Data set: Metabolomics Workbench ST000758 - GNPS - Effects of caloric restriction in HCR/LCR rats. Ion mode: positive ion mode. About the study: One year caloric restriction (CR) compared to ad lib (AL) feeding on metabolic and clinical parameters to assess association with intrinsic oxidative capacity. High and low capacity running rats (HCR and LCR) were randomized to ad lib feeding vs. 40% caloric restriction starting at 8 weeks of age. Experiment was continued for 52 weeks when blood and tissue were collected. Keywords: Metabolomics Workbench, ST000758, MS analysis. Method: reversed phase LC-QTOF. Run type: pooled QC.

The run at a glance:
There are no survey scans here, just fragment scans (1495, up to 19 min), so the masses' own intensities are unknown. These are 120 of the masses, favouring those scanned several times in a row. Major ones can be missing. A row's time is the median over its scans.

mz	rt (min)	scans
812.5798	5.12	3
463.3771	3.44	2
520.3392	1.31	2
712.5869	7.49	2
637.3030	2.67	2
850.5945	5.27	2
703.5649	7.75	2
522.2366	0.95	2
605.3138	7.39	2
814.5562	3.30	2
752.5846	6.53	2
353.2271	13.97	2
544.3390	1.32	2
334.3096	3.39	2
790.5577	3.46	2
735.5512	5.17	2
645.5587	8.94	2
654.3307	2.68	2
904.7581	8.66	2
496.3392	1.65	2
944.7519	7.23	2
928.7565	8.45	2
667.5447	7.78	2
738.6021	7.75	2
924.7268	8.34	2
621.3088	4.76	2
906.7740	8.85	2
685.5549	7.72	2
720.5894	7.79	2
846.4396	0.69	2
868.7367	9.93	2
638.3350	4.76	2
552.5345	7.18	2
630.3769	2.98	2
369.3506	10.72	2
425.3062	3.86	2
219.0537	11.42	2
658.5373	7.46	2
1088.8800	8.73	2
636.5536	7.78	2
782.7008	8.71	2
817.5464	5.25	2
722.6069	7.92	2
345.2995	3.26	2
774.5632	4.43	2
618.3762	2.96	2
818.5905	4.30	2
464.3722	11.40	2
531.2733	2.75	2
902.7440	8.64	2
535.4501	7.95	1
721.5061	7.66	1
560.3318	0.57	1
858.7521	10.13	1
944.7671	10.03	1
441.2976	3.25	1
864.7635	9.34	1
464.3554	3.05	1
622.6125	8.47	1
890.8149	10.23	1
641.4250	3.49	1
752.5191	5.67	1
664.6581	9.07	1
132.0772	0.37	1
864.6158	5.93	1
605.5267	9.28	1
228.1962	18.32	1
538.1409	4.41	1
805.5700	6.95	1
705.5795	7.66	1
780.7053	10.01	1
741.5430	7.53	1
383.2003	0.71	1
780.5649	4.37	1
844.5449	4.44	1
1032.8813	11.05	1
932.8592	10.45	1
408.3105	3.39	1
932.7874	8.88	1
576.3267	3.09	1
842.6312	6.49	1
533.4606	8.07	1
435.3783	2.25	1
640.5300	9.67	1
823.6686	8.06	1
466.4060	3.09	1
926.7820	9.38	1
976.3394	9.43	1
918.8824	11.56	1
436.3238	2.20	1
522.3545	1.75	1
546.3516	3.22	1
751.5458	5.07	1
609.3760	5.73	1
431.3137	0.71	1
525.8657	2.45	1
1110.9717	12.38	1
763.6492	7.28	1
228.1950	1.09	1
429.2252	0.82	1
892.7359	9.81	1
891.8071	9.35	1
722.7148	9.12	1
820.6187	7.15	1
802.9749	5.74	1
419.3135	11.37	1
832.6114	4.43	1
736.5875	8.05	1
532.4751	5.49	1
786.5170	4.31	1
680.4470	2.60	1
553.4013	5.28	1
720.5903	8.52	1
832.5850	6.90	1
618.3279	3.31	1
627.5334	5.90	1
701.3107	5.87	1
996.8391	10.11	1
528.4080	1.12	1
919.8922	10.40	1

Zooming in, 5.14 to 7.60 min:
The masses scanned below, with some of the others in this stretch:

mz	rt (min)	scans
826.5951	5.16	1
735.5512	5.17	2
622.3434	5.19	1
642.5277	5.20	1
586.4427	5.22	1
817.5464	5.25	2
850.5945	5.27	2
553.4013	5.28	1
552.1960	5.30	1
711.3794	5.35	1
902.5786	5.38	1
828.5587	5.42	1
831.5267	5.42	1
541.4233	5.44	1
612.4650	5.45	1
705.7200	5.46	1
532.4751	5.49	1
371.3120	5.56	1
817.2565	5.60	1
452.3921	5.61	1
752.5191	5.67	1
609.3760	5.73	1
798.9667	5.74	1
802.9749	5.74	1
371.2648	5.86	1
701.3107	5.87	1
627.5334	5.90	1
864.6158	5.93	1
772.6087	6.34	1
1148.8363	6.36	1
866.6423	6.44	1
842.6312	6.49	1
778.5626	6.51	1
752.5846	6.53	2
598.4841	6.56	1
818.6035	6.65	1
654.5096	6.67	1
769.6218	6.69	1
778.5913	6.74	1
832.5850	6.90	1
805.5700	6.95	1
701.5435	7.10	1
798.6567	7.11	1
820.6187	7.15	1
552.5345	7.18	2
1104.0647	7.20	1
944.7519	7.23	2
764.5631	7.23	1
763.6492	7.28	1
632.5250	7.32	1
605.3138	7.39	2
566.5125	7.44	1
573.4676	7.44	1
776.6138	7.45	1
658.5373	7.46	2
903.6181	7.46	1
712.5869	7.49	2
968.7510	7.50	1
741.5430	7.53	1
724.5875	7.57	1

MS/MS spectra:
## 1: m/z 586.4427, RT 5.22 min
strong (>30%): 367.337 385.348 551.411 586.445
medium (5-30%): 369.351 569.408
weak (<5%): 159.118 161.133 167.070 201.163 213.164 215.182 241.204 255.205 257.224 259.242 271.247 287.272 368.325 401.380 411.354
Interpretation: Likely formula C36H56O5 ([M+NH4]+, ion C36H60NO5+). Estimated probability 0.91. Likely class: Steroids and steroid derivatives.
Peak assignments: m/z 586.445 precursor; m/z 551.411 C36H55O4+ loss of H2O + NH3; m/z 385.348 C27H45O+; m/z 369.351 C27H45+; m/z 367.337 C27H43+; m/z 213.164 C16H21+

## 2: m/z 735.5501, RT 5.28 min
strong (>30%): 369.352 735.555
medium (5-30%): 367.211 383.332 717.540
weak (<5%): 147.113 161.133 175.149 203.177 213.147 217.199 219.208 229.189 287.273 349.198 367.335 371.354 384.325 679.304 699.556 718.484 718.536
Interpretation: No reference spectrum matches. Ranked ion formulas (unconfirmed): C42H75N2O8+, score 0.47. Mass differences fit H2O to 717.540.

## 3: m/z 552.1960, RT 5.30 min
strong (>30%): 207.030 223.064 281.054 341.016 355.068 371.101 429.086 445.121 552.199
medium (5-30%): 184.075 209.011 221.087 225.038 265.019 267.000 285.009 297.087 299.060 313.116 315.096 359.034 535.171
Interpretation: C23H35N3NaO9S+ fits the precursor's mass; [M+Na]+ of C23H35N3O9S. Structure not assigned.
Peak assignments: m/z 552.199 precursor; m/z 535.171 C23H32N2NaO9S+ loss of NH3; m/z 315.096 C14H16N2NaO5+; m/z 313.116 C15H18N2NaO4+; m/z 223.064 C8H15O5S+; m/z 221.087 C12H15NOS+•

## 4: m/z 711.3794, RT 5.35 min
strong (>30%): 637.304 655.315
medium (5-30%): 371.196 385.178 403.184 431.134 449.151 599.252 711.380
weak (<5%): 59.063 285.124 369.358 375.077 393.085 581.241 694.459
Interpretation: Ion C39H48FN8O4+; neutral C39H47FN8O4, RDBE 20; structure open.
Peak assignments: m/z 711.380 precursor; m/z 655.315 C35H40FN8O4+ loss of C4H8; m/z 637.304 C35H38FN8O3+ loss of C4H10O; m/z 599.252 C31H32FN8O4+

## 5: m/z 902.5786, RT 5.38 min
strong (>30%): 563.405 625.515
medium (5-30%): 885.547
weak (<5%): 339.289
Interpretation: Composition C47H85NO13P+; not identified further. Estimated probability 1.00. Likely class: Glycerophospholipids.
Peak assignments: m/z 885.547 C47H82O13P+ loss of NH3; m/z 339.289 C21H39O3+

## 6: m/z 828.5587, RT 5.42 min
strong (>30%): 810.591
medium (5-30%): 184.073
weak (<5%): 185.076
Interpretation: Ion formula probably C48H79NO8P+. Much of the strong signal is not assigned to this ion.

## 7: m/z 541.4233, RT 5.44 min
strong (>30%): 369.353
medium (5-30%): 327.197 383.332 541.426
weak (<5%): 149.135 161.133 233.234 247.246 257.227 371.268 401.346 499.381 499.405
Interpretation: Composition C35H57O4+; not identified further. Estimated probability 0.98. Likely class: Steroids and steroid derivatives.
Peak assignments: m/z 541.426 precursor; m/z 383.332 C27H43O+; m/z 369.353 C27H45+; m/z 327.197 C21H27O3+

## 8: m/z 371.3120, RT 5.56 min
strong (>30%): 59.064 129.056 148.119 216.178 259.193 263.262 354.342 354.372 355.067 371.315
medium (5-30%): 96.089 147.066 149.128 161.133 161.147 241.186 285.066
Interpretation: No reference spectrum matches. No formula scored well. Fragments with one fitting formula: 161.133 C12H17+, 149.128 C6H17N2O2+.

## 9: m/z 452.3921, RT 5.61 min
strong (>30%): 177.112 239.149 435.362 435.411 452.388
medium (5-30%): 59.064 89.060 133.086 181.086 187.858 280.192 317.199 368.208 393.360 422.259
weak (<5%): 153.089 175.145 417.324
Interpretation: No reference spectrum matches. No formula scored well. Fragments with one fitting formula: 133.086 C6H13O3+, 89.060 C4H9O2+. Commonly read as 89.060 (polyethylene glycol unit), though other structures fit.

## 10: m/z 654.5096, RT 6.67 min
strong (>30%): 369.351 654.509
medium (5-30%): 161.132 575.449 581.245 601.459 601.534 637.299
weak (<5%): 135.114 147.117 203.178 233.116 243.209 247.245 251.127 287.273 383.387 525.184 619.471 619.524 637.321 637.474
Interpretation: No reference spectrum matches. Ranked ion formulas (unconfirmed): C41H68NO5+, score 0.22. Fragments with one fitting formula: 161.132 C12H17+.

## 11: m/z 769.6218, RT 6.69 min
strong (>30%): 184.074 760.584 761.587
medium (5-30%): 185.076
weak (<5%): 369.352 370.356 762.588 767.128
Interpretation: Level 4: C44H86N2O6P+.
Peak assignments: m/z 369.352 C27H45+; m/z 184.074 C5H15NO4P+

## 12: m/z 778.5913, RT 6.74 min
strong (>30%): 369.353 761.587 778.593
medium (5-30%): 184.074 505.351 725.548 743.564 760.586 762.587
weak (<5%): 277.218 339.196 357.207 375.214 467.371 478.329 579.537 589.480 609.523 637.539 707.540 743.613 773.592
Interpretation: Ion formula probably C47H81NNaO6+. This ion alone may not settle the call. Estimated probability 0.69.
Peak assignments: m/z 778.593 precursor; m/z 760.586 C47H79NNaO5+ loss of H2O; m/z 375.214 C20H32NaO5+; m/z 369.353 C27H45+; m/z 357.207 C22H29O4+; m/z 339.196 C22H27O3+

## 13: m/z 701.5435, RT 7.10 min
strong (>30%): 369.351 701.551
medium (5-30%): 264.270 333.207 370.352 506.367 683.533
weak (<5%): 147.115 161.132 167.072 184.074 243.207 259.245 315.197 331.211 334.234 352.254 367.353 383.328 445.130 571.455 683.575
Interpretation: Ion formula probably C42H73N2O6+. Estimated probability 0.75.
Peak assignments: m/z 701.551 precursor; m/z 683.533 C42H71N2O5+ loss of H2O; m/z 571.455 C40H59O2+; m/z 383.328 C22H43N2O3+; m/z 369.351 C27H45+; m/z 333.207 C20H29O4+; m/z 331.211 C17H31O6+; m/z 315.197 C20H27O3+; m/z 264.270 C18H34N+; m/z 243.207 C13H27N2O2+; m/z 161.132 C12H17+

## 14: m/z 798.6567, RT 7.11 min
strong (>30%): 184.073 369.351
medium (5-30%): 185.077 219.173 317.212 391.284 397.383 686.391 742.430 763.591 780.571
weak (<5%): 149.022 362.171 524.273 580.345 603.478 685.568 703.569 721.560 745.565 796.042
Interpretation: A weak lead: SM 41:3;O2, C46H89N2O6P, [M+H]+. What was isolated is the M+1 isotope of that ion. Estimated probability 0.62.

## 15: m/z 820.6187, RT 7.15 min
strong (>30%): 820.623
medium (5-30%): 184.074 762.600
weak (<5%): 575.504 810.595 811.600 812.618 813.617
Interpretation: [M+H]+ of PC O-40:6, C48H86NO7P (rule-based lipid annotation). Sum composition; the individual chains are not resolved.
Peak assignments: m/z 820.623 precursor; m/z 184.074 C5H15NO4P+

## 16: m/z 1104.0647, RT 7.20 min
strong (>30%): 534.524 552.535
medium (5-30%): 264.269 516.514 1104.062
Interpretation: Ion formula probably C70H139N2O6+. Much of the strong signal is not assigned to this ion.

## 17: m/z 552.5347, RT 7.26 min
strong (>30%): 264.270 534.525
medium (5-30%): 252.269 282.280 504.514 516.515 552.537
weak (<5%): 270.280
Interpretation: Lipid: Cer 18:1;O2/17:0 (C35H69NO3, [M+H]+).
Peak assignments: m/z 552.537 precursor; m/z 534.525 C35H68NO2+ loss of H2O; m/z 516.515 C35H66NO+ loss of 2 H2O; m/z 504.514 C34H66NO+ loss of CH4O2; m/z 282.280 C18H36NO+; m/z 264.270 C18H34N+; m/z 252.269 C17H34N+

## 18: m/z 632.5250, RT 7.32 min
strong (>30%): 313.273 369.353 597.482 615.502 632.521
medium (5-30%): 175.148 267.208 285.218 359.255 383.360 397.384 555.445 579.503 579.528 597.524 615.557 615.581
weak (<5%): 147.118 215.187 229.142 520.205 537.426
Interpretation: Ion formula probably C39H70NO5+.
Peak assignments: m/z 632.521 precursor; m/z 615.502 C39H67O5+ loss of NH3; m/z 579.503 C39H65NO2+•; m/z 555.445 C36H59O4+; m/z 397.384 C29H49+; m/z 369.353 C27H45+; m/z 313.273 C19H37O3+; m/z 229.142 C12H21O4+; m/z 175.148 C13H19+

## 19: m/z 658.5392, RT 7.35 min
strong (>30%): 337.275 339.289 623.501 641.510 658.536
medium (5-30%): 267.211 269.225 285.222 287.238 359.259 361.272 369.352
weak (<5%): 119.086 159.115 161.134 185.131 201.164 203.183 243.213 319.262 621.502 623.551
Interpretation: Best formula C39H73NO5 as [M+Na]+; not identified further.
Peak assignments: m/z 658.536 precursor; m/z 641.510 C39H70NaO5+ loss of NH3; m/z 359.259 C23H35O3+; m/z 337.275 C21H37O3+; m/z 287.238 C20H31O+; m/z 285.222 C20H29O+; m/z 267.211 C20H27+; m/z 201.164 C15H21+

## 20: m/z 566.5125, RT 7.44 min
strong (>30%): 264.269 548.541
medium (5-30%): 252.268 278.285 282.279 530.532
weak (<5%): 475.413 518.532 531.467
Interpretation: Ion formula probably C35H68NO4+. Much of the strong signal is not assigned to this ion.

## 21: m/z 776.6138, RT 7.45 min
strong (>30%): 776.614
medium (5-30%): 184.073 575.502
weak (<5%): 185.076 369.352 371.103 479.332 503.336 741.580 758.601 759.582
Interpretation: phosphatidylcholine; PC 35:0; C43H86NO8P; [M+H]+. Only the total of carbons and double bonds is known.
Peak assignments: m/z 776.614 precursor; m/z 741.580 C43H82O7P+ loss of H2O + NH3; m/z 369.352 C27H45+; m/z 184.073 C5H15NO4P+

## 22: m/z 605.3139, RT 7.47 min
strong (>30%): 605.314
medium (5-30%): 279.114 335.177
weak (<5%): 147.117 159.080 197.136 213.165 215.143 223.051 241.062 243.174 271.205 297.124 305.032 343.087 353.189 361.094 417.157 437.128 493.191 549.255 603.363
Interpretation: C33H50O6P2, [M+H]+: Bis (2,4-di-tert-butylphenyl) pentaerythritol diphosphite or an isomer (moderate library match). C1OP(Oc2ccc(C(C)(C)C)cc2C(C)(C)C)OCC12COP(Oc1ccc(C(C)(C)C)cc1C(C)(C)C)OC2.
Peak assignments: m/z 605.314 precursor; m/z 271.205 C19H27O+; m/z 243.174 C17H23O+; m/z 223.051 C11H12O3P+; m/z 215.143 C15H19O+; m/z 213.165 C16H21+; m/z 159.080 C11H11O+

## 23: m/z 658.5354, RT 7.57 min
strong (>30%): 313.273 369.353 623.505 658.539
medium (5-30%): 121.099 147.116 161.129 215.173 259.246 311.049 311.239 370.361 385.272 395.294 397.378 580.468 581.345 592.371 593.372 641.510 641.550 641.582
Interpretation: DG 16:0_22:6, C41H68O5, [M+NH4]+; diacylglycerol by its class-specific fragments. Chain lengths come from the fragments; sn-positions and double-bond positions are open.
Peak assignments: m/z 658.539 precursor; m/z 623.505 C41H67O4+ loss of H2O + NH3; m/z 385.272 C25H37O3+; m/z 370.361 C27H46+•; m/z 369.353 C27H45+; m/z 313.273 C19H37O3+; m/z 311.239 C22H31O+

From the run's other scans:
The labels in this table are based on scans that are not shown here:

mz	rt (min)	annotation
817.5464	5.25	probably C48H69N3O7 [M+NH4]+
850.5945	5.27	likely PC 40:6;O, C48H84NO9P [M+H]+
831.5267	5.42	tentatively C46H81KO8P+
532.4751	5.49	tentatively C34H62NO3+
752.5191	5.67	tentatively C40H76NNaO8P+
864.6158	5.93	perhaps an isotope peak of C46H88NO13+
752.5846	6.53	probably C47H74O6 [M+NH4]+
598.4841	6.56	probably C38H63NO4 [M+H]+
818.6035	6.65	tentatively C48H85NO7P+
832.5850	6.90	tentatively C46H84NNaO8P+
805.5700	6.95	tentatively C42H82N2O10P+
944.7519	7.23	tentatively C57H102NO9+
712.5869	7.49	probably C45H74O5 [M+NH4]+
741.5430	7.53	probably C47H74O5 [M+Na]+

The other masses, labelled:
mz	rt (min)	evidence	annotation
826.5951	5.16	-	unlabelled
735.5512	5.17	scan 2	unlabelled
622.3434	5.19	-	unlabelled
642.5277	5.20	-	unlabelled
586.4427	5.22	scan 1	probably C36H56O5 [M+NH4]+
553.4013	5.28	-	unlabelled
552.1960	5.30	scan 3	probably C23H35N3O9S [M+Na]+
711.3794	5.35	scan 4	C39H48FN8O4+
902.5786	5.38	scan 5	C47H85NO13P+
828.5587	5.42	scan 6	tentatively C48H79NO8P+ (the spectrum may be mixed)
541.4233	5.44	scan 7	C35H57O4+
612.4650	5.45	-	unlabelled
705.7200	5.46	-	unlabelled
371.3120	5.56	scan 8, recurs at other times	unlabelled (perhaps background, or a peak's tail)
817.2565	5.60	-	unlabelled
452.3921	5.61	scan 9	unlabelled
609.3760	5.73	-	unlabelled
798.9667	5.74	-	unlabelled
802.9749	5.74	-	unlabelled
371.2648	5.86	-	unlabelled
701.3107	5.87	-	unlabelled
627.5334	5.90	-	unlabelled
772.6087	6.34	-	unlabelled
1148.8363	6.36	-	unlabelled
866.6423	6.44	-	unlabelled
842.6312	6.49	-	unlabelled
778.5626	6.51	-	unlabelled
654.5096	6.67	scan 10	unlabelled
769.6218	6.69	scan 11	C44H86N2O6P+
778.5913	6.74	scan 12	tentatively C47H81NNaO6+
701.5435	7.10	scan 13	tentatively C42H73N2O6+
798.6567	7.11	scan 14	perhaps an isotope peak of C46H90N2O6P+
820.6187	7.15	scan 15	PC O-40:6, C48H86NO7P [M+H]+
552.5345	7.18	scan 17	Cer 18:1;O2/17:0, C35H69NO3 [M+H]+
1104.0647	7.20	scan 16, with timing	probably [2M+H]+ of the molecule that gives 552.5345 (Cer 18:1;O2/17:0)
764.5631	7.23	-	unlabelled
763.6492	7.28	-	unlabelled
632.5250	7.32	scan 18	tentatively C39H70NO5+
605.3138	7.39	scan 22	tentatively Bis (2,4-di-tert-butylphenyl) pentaerythritol diphosphite or an isomer, C33H50O6P2 [M+H]+, usually a lab contaminant
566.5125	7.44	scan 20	tentatively C35H68NO4+ (the spectrum may be mixed)
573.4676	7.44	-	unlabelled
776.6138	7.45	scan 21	PC 35:0, C43H86NO8P [M+H]+
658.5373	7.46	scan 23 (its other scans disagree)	DG 16:0_22:6, C41H68O5 [M+NH4]+
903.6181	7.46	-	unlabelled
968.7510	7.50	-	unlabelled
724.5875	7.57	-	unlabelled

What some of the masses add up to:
- At 7.18 min, 2 masses probably come from one molecule, Cer 18:1;O2/17:0 (C35H69NO3): 552.5345 [M+H]+ and 1104.0647 [2M+H]+.